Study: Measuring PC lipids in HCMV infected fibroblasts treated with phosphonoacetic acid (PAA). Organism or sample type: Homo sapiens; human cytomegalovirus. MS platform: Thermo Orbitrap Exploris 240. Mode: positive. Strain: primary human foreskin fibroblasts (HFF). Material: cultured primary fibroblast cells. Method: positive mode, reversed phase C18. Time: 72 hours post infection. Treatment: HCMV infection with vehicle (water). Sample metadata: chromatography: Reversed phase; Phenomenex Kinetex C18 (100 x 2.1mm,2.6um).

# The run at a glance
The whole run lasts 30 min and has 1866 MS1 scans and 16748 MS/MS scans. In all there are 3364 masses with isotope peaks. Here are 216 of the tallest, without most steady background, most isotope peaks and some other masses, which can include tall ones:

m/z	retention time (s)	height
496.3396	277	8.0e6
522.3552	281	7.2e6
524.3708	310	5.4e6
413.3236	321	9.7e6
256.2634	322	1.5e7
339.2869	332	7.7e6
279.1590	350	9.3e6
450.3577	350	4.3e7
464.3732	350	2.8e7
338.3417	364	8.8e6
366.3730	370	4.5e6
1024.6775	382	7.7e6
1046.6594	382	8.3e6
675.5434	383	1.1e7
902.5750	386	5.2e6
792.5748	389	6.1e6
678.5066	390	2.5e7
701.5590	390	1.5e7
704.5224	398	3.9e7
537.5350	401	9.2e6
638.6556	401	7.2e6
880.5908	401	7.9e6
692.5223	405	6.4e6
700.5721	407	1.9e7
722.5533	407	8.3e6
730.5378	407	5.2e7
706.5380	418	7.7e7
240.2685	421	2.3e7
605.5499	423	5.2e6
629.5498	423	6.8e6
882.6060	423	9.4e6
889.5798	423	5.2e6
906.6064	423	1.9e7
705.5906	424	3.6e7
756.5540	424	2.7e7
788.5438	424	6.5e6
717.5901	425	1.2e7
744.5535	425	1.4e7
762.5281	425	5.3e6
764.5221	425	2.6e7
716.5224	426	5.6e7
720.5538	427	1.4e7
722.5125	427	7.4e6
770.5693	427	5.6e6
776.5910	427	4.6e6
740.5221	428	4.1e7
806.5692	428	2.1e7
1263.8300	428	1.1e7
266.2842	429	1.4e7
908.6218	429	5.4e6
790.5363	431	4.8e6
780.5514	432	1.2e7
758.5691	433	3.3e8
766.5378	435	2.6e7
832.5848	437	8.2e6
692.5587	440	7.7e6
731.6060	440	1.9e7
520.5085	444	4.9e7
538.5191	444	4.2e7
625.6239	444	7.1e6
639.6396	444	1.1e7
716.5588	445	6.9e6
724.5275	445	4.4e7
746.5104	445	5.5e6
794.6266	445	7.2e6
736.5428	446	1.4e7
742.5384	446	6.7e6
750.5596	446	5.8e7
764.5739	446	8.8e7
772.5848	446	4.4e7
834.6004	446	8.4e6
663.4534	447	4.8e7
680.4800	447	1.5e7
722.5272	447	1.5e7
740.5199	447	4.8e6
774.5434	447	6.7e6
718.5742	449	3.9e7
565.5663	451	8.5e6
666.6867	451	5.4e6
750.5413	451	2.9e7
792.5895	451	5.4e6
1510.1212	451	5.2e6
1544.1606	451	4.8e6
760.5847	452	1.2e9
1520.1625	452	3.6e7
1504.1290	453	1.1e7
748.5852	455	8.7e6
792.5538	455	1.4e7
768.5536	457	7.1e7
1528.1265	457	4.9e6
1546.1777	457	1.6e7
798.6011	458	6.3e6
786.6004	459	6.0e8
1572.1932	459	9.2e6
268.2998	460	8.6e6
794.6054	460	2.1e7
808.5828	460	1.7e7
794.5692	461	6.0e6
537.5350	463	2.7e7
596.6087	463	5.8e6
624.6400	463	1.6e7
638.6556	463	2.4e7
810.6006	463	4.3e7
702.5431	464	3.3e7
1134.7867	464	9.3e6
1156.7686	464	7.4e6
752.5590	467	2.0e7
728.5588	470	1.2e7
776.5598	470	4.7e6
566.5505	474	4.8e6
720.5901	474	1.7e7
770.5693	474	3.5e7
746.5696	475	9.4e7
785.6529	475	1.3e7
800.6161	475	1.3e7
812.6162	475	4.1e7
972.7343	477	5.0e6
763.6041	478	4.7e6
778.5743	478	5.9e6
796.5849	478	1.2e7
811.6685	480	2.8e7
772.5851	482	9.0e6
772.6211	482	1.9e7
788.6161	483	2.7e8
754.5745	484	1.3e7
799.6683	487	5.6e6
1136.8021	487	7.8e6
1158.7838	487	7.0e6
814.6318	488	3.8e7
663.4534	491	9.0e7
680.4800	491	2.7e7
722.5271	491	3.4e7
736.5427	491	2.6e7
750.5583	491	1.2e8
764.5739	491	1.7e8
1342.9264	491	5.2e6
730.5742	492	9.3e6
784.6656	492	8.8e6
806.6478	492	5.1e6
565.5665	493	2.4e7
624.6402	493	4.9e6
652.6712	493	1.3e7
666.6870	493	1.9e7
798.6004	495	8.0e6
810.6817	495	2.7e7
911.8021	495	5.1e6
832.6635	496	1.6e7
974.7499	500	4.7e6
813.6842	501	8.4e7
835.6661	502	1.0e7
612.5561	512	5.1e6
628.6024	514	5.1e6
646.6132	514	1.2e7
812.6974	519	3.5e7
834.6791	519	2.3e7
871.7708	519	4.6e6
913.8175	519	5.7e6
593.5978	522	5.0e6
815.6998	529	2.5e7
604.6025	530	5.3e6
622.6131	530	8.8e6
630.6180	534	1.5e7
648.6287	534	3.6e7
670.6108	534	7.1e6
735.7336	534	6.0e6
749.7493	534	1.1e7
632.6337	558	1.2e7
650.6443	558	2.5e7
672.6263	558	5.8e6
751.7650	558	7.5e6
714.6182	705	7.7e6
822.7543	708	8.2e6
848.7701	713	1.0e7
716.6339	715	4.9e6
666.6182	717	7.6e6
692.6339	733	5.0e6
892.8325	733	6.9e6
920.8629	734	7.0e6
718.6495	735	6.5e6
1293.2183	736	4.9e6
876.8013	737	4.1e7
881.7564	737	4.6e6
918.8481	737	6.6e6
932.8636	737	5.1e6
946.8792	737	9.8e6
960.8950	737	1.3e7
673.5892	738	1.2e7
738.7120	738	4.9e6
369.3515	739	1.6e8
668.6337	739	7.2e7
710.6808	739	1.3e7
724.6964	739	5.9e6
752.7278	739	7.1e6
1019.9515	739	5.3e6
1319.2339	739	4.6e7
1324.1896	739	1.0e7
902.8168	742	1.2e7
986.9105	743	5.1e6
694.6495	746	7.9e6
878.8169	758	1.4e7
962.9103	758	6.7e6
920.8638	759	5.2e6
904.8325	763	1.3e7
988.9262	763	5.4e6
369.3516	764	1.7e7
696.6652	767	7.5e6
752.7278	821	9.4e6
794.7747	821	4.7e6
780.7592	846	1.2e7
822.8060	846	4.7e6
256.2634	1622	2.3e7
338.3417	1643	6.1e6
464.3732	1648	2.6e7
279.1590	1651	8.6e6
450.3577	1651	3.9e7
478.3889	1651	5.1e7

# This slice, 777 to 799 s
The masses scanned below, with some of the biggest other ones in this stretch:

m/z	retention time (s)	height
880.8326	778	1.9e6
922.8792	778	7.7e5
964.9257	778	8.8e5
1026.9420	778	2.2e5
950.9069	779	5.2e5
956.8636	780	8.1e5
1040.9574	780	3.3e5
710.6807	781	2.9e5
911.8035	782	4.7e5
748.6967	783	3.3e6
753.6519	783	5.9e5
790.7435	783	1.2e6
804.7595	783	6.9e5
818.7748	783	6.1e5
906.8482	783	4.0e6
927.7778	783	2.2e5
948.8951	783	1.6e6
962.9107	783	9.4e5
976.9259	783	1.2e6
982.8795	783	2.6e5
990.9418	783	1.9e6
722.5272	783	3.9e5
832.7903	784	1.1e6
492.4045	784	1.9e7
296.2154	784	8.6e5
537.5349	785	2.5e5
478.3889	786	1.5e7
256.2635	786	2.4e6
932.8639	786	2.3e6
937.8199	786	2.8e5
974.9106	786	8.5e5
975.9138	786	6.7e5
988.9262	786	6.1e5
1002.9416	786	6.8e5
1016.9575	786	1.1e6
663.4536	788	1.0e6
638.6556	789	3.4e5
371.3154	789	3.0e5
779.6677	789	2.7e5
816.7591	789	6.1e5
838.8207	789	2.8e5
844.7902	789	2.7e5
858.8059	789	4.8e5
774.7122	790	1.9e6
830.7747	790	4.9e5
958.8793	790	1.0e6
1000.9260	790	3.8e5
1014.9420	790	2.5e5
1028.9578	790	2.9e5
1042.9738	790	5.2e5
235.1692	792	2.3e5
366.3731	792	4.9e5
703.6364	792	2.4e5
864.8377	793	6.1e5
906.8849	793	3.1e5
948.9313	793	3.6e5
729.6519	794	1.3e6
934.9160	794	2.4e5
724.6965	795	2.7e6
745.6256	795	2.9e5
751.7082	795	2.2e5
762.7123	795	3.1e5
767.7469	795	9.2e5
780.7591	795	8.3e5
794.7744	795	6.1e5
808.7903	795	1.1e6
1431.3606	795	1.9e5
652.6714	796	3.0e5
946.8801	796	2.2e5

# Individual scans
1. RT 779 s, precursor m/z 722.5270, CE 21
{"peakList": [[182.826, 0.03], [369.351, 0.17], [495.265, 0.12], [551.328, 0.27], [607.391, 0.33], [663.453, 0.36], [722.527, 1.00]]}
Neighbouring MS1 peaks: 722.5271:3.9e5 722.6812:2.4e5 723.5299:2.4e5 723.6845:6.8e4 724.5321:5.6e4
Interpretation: Neutral losses: C3H9N to 663.453. Candidate ion formulas, none certain: C45H73NO4P+ 0.22.

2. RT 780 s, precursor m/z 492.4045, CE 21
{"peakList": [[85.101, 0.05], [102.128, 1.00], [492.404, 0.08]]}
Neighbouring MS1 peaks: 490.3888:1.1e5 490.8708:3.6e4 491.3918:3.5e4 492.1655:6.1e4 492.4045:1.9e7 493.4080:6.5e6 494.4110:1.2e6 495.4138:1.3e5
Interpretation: Tentative composition C30H54NO4+. A better scan would help confirm this. Estimated probability 0.80.
Peak assignments: 85.101: C6H13+; 492.404: C30H54NO4+ (precursor)

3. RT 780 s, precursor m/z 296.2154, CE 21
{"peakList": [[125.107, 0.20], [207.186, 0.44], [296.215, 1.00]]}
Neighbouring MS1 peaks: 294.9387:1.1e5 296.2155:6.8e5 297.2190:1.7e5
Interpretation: Candidate ion formulas, none certain: C16H30N3S+ 0.82. Top candidate: [M+H]+ of C16H29N3S. Assuming C16H30N3S+: fragments: 207.186 C13H23N2+, 125.107 C7H13N2+.

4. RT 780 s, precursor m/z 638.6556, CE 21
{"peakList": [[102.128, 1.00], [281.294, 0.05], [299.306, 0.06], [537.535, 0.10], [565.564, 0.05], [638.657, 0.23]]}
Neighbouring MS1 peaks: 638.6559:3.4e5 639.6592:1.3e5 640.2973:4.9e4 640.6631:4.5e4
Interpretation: Candidate ion formulas, none certain: C40H84N3O2+ 0.53. Assuming C40H84N3O2+: fragments: 537.535 C34H69N2O2+, 299.306 C18H39N2O+, 102.128 C6H16N+.

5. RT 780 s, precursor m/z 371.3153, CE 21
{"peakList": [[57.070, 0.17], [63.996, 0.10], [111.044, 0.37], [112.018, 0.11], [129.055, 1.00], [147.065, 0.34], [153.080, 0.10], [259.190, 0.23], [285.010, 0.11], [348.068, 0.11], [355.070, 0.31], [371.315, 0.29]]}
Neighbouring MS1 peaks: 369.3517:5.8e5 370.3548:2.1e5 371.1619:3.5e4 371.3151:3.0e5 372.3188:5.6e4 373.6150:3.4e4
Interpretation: [M+H]+ of C22H42O4, probably Di(2-ethylhexyl) adipate, CCCCC(CC)COC(=O)CCCCC(=O)OCC(CC)CCCC. Estimated probability 0.70. Likely class: Fatty Acyls.
Peak assignments: 57.070: C4H9+ (*CCCC); 111.044: C6H7O2+; 129.055: C6H9O3+; 147.065: C6H11O4+; 259.190: C14H27O4+ (*OC(=O)CCCCC(=O)OCC(CC)CCCC); 371.315: C22H43O4+ (precursor)
Structure candidates for C22H42O4 [M+H]+, most likely first: Di(2-ethylhexyl) adipate, CCCCC(CC)COC(=O)CCCCC(=O)OCC(CC)CCCC 70%; Dioctyl adipate, CCCCCCCCOC(=O)CCCCC(=O)OCCCCCCCC 7%; not listed 23%

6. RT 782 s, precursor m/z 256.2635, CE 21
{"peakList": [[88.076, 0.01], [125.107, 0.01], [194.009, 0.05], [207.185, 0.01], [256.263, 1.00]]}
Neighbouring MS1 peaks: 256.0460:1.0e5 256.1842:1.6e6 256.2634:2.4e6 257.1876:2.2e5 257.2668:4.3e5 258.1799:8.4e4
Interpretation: Composition C16H34NO+; not identified further. Possibly formed in the source.

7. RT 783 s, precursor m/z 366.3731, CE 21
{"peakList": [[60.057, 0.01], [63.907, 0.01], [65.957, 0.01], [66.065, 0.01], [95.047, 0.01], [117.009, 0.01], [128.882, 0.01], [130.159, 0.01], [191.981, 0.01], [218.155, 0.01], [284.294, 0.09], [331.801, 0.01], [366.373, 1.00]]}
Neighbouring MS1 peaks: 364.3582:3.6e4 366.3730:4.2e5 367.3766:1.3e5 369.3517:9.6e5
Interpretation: Composition C24H48NO+; not identified further. A better scan would help confirm this. Estimated probability 0.96.
Peak assignments: 130.159: C8H20N+; 284.294: C18H38NO+; 366.373: C24H48NO+ (precursor)

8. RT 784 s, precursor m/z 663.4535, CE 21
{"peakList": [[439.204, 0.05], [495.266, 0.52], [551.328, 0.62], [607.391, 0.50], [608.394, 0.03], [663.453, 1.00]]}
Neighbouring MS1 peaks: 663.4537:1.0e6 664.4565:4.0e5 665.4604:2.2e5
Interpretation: [M+H]+ of C42H63O4P, probably Tris(2,4-di-tert-butylphenyl)phosphate, CC(C)(C)c1ccc(OP(=O)(Oc2ccc(C(C)(C)C)cc2C(C)(C)C)Oc2ccc(C(C)(C)C)cc2C(C)(C)C)c(C(C)(C)C)c1. Estimated probability 0.81. Likely class: Organic phosphoric acids and derivatives.
Peak assignments: 439.204: C26H32O4P+; 495.266: C30H40O4P+; 551.328: C34H48O4P+; 607.391: C38H56O4P+; 663.453: C42H64O4P+ (precursor)
Structure candidates for C42H63O4P [M+H]+, most likely first: Tris(2,4-di-tert-butylphenyl)phosphate, CC(C)(C)c1ccc(OP(=O)(Oc2ccc(C(C)(C)C)cc2C(C)(C)C)Oc2ccc(C(C)(C)C)cc2C(C)(C)C)c(C(C)(C)C)c1 81%; not listed 19%

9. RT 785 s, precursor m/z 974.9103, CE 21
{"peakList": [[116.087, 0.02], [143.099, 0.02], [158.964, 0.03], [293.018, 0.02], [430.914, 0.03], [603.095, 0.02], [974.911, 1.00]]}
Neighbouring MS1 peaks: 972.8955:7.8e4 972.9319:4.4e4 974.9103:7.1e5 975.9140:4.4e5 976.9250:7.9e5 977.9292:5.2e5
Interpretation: Tentative composition C62H120NO6+. A better scan would help confirm this.

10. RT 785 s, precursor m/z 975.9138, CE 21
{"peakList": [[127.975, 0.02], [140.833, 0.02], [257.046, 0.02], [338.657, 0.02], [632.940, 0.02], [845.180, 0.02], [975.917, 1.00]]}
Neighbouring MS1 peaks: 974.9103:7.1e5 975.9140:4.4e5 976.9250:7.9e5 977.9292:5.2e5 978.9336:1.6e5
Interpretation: Tentative composition C62H120NO6+. What was isolated is the M+1 isotope of that ion.

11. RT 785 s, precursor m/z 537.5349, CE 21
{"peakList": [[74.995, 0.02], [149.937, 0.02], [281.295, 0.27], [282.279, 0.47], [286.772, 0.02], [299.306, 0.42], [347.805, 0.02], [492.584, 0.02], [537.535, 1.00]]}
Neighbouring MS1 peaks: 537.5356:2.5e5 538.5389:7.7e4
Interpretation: [M+H]+ of C34H68N2O2; probably N-[2-(hexadecanoylamino)ethyl]hexadecanamide, CCCCCCCCCCCCCCCC(=O)NCCNC(=O)CCCCCCCCCCCCCCC or a near isomer. Estimated probability 0.72. Likely class: Fatty Acyls.
Peak assignments: 281.295: C18H37N2+; 282.279: C18H36NO+; 299.306: C18H39N2O+; 537.535: C34H69N2O2+ (precursor)

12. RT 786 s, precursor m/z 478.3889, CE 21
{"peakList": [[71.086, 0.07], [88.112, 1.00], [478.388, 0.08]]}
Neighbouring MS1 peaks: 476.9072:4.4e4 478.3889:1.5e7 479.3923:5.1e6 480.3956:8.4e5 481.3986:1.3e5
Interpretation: Tentative composition C29H52NO4+. Estimated probability 0.79.
Peak assignments: 71.086: C5H11+; 88.112: C5H14N+; 478.388: C29H52NO4+ (precursor)

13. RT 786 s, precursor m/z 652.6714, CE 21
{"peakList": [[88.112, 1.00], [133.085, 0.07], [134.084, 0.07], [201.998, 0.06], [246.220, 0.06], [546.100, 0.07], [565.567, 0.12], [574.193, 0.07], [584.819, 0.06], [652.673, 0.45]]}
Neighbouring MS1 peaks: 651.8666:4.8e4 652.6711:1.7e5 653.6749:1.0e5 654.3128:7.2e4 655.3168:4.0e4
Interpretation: Candidate ion formulas, none certain: C41H86N3O2+ 0.18.

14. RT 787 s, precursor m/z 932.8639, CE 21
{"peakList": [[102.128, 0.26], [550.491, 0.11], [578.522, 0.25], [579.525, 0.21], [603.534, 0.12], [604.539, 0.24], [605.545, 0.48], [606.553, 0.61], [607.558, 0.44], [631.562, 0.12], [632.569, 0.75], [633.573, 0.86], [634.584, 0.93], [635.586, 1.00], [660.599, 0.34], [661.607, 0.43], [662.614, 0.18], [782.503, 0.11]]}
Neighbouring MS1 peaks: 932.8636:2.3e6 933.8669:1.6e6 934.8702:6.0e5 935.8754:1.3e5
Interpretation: Composition C59H114NO6+; not identified further.

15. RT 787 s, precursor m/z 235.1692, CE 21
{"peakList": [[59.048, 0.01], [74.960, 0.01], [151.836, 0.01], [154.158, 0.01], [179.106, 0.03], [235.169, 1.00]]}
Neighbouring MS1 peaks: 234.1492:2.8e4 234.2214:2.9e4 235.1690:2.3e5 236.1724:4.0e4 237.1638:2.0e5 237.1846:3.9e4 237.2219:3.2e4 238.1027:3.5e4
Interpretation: Tentative composition C15H23O2+.

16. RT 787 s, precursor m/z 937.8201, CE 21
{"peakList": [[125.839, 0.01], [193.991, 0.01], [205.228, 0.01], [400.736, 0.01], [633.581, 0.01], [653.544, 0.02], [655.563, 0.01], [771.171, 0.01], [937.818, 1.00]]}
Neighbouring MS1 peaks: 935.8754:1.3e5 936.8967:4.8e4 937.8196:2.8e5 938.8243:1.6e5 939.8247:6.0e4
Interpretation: Tentative composition C59H110NaO6+. This ion alone may not settle the call.

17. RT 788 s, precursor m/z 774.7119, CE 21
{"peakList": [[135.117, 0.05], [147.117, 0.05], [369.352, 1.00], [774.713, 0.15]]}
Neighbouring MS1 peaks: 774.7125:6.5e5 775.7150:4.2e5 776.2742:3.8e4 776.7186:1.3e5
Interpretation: A weak lead: CE 26:4, C53H88O2, [M+NH4]+. Estimated probability 0.64.
Peak assignments: 135.117: C10H15+; 147.117: C11H15+; 369.352: C27H45+; 774.713: C53H92NO2+ (precursor)

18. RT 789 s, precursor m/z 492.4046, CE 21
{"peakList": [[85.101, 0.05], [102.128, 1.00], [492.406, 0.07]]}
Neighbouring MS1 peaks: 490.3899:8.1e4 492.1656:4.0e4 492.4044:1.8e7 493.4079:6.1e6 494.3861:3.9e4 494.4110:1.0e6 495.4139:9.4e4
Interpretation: Tentative composition C30H54NO4+. Estimated probability 0.69.
Peak assignments: 85.101: C6H13+; 102.128: C6H16N+; 492.406: C30H54NO4+ (precursor)

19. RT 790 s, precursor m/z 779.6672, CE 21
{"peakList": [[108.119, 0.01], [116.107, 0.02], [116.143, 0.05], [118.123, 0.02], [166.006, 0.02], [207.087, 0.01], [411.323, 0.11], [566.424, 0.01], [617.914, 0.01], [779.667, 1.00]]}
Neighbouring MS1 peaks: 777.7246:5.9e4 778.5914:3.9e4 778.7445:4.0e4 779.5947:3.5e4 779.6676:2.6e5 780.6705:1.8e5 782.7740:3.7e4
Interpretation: Appears at about the same time as scan 17, and together they fit one molecule, C53H88O2, as [M+NH4]+ there and [M+Na]+ here. That would make the ion C53H88NaO2+.

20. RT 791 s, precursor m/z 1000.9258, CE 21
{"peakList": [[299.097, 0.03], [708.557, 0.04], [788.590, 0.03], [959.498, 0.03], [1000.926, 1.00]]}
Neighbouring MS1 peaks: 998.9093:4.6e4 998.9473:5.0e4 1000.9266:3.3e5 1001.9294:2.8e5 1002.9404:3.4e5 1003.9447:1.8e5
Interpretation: Tentative composition C64H122NO6+. A better scan would help confirm this.

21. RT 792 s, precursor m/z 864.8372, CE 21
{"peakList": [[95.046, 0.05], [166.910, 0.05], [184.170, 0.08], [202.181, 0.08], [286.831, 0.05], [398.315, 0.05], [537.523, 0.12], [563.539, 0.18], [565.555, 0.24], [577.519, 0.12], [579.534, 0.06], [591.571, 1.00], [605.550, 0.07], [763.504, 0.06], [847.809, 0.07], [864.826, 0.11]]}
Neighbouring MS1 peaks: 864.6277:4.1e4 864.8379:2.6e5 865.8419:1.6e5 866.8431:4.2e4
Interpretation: Tentative composition C55H110NO5+.
Peak assignments: 184.170: C11H22NO+; 202.181: C11H24NO2+; 537.523: C35H69O3+; 563.539: C37H71O3+; 565.555: C37H73O3+; 579.534: C37H71O4+; 591.571: C39H75O3+; 847.809: C55H107O5+

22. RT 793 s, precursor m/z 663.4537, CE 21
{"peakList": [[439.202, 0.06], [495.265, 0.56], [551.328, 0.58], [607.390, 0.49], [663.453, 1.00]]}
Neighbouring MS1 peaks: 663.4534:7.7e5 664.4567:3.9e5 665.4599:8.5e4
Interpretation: [M+H]+ of C42H63O4P; probably Tris(2,4-di-tert-butylphenyl)phosphate, CC(C)(C)c1ccc(OP(=O)(Oc2ccc(C(C)(C)C)cc2C(C)(C)C)Oc2ccc(C(C)(C)C)cc2C(C)(C)C)c(C(C)(C)C)c1 or a near isomer. Estimated probability 0.75. Likely class: Organic phosphoric acids and derivatives.
Peak assignments: 439.202: C26H32O4P+; 495.265: C30H40O4P+; 551.328: C34H48O4P+; 607.390: C38H56O4P+; 663.453: C42H64O4P+ (precursor)
Structure candidates for C42H63O4P [M+H]+, most likely first: Tris(2,4-di-tert-butylphenyl)phosphate, CC(C)(C)c1ccc(OP(=O)(Oc2ccc(C(C)(C)C)cc2C(C)(C)C)Oc2ccc(C(C)(C)C)cc2C(C)(C)C)c(C(C)(C)C)c1 40%; tris(3,5-ditert-butylphenyl) phosphate, CC(C)(C)c1cc(OP(=O)(Oc2cc(C(C)(C)C)cc(C(C)(C)C)c2)Oc2cc(C(C)(C)C)cc(C(C)(C)C)c2)cc(C(C)(C)C)c1 4%; not listed 56%

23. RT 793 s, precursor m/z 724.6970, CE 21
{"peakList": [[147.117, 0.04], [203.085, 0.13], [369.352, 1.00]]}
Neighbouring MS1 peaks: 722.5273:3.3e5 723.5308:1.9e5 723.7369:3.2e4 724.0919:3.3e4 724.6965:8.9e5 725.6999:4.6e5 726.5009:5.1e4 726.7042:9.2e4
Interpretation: cholesteryl ester; CE 22:1; C49H86O2; [M+NH4]+. Double-bond position and branching are not determined.
Peak assignments: 147.117: C11H15+; 369.352: C27H45+

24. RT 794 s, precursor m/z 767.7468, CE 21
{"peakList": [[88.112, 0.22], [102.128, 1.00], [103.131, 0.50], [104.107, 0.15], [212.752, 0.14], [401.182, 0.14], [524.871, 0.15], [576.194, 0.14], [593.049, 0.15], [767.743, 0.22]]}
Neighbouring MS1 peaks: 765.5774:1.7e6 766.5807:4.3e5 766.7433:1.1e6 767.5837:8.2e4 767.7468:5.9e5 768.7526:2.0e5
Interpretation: Tentative composition C52H96NO2+. What was isolated is the M+1 isotope of that ion. Estimated probability 0.77.

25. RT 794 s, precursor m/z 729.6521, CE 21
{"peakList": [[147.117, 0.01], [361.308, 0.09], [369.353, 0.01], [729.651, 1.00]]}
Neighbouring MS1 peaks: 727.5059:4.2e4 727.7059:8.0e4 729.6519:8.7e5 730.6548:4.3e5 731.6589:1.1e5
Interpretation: Comes out with scan 23, and the two masses fit one molecule, C49H86O2, as [M+NH4]+ there and [M+Na]+ here. A weak lead: CE 22:1, C49H86O2, [M+Na]+. This ion alone may not settle the call. Estimated probability 0.59.
Peak assignments: 147.117: C11H15+; 361.308: C22H42NaO2+; 729.651: C49H86NaO2+ (precursor)

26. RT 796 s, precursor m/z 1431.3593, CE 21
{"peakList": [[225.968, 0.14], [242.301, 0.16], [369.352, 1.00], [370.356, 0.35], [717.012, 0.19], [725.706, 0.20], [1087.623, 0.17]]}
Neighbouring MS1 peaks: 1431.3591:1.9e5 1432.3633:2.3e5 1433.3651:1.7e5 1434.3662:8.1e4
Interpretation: Appears at about the same time as scan 23, and together they fit one molecule, C49H86O2, as [M+NH4]+ there and [2M+NH4]+ here. That would make the ion C98H176NO4+.

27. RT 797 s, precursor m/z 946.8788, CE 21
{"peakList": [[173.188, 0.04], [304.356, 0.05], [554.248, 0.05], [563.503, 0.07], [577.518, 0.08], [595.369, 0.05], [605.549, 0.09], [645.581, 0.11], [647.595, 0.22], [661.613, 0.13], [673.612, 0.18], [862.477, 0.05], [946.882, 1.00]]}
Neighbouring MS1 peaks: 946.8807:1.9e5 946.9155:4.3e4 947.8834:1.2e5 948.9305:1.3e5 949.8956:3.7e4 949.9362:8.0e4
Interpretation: [M+NH4]+ of TG 57:2, C60H112O6 (rule-based lipid annotation). Sum composition; the individual chains are not resolved.
Peak assignments: 563.503: C36H67O4+; 577.518: C37H69O4+; 605.549: C39H73O4+; 645.581: C42H77O4+; 661.613: C43H81O4+; 673.612: C44H81O4+; 946.882: C60H116NO6+ (precursor)

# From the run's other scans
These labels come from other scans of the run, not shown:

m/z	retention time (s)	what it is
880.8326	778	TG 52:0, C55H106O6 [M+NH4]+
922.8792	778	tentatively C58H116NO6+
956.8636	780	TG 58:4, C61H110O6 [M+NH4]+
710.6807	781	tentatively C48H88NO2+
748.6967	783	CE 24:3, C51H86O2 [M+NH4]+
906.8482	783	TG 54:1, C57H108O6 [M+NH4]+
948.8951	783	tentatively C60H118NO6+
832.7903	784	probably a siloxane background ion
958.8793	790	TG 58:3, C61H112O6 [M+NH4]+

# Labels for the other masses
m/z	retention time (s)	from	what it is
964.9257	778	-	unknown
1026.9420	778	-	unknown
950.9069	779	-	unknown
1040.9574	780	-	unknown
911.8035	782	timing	probably [M+Na]+ of the molecule that gives 906.8482 (TG 54:1)
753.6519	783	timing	probably [M+Na]+ of the molecule that gives 748.6967 (CE 24:3)
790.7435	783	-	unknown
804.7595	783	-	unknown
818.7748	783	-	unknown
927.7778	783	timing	probably [M+K]+ of the molecule that gives 906.8482 (TG 54:1)
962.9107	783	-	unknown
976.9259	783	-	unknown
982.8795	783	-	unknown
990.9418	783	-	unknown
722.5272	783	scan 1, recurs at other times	unknown (perhaps background, or a peak's tail)
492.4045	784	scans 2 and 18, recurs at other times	tentatively C30H54NO4+ (perhaps background, or a peak's tail)
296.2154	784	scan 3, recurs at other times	unknown (perhaps background, or a peak's tail)
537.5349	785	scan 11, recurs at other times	likely N-[2-(hexadecanoylamino)ethyl]hexadecanamide or an isomer, C34H68N2O2 [M+H]+, usually a lab contaminant (perhaps background, or a peak's tail)
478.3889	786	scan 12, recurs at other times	tentatively C29H52NO4+ (perhaps background, or a peak's tail)
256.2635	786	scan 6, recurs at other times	probably C16H34NO+ (perhaps background, or a peak's tail)
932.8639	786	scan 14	probably C59H114NO6+
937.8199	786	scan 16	tentatively C59H110NaO6+
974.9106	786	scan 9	tentatively C62H120NO6+
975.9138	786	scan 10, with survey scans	probably an isotope peak of 974.9106
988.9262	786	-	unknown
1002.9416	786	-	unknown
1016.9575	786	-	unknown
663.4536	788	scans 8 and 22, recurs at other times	likely Tris(2,4-di-tert-butylphenyl)phosphate, C42H63O4P [M+H]+, usually a lab contaminant (perhaps background, or a peak's tail)
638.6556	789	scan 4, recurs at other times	unknown (perhaps background, or a peak's tail)
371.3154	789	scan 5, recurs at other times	likely Di(2-ethylhexyl) adipate, C22H42O4 [M+H]+, usually a lab contaminant (perhaps background, or a peak's tail)
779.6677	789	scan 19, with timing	probably [M+Na]+ of the molecule that gives 774.7122 (tentatively CE 26:4)
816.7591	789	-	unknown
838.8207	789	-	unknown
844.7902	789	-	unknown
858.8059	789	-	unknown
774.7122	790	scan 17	tentatively CE 26:4, C53H88O2 [M+NH4]+
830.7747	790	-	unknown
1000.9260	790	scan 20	tentatively C64H122NO6+
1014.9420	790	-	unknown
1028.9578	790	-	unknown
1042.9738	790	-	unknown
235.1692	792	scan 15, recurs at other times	tentatively C15H23O2+ (perhaps background, or a peak's tail)
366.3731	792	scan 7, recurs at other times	probably C24H48NO+ (perhaps background, or a peak's tail)
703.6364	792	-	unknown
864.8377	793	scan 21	tentatively C55H110NO5+
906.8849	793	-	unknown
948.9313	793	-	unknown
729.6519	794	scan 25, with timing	probably [M+Na]+ of the molecule that gives 724.6965 (CE 22:1)
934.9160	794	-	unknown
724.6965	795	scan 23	CE 22:1, C49H86O2 [M+NH4]+
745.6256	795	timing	probably [M+K]+ of the molecule that gives 724.6965 (CE 22:1)
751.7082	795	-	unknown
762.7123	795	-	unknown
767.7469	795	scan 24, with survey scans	probably an isotope peak of 766.7435
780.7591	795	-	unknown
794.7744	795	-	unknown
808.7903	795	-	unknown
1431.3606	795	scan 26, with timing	probably [2M+NH4]+ of the molecule that gives 724.6965 (CE 22:1)
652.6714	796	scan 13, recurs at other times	unknown (perhaps background, or a peak's tail)
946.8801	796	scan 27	TG 57:2, C60H112O6 [M+NH4]+

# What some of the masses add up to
- At 783 s, 3 masses probably come from one molecule, TG 54:1 (C57H108O6): 906.8482 [M+NH4]+, 911.8035 [M+Na]+ and 927.7778 [M+K]+.
- At 783 s, 2 masses probably come from one molecule, CE 24:3 (C51H86O2): 748.6967 [M+NH4]+ and 753.6519 [M+Na]+.
- At 790 s, 2 masses probably come from one molecule, tentatively CE 26:4 (C53H88O2): 774.7122 [M+NH4]+ and 779.6677 [M+Na]+.
- At 795 s, 4 masses probably come from one molecule, CE 22:1 (C49H86O2): 724.6965 [M+NH4]+, 729.6519 [M+Na]+, 745.6256 [M+K]+ and 1431.3606 [2M+NH4]+.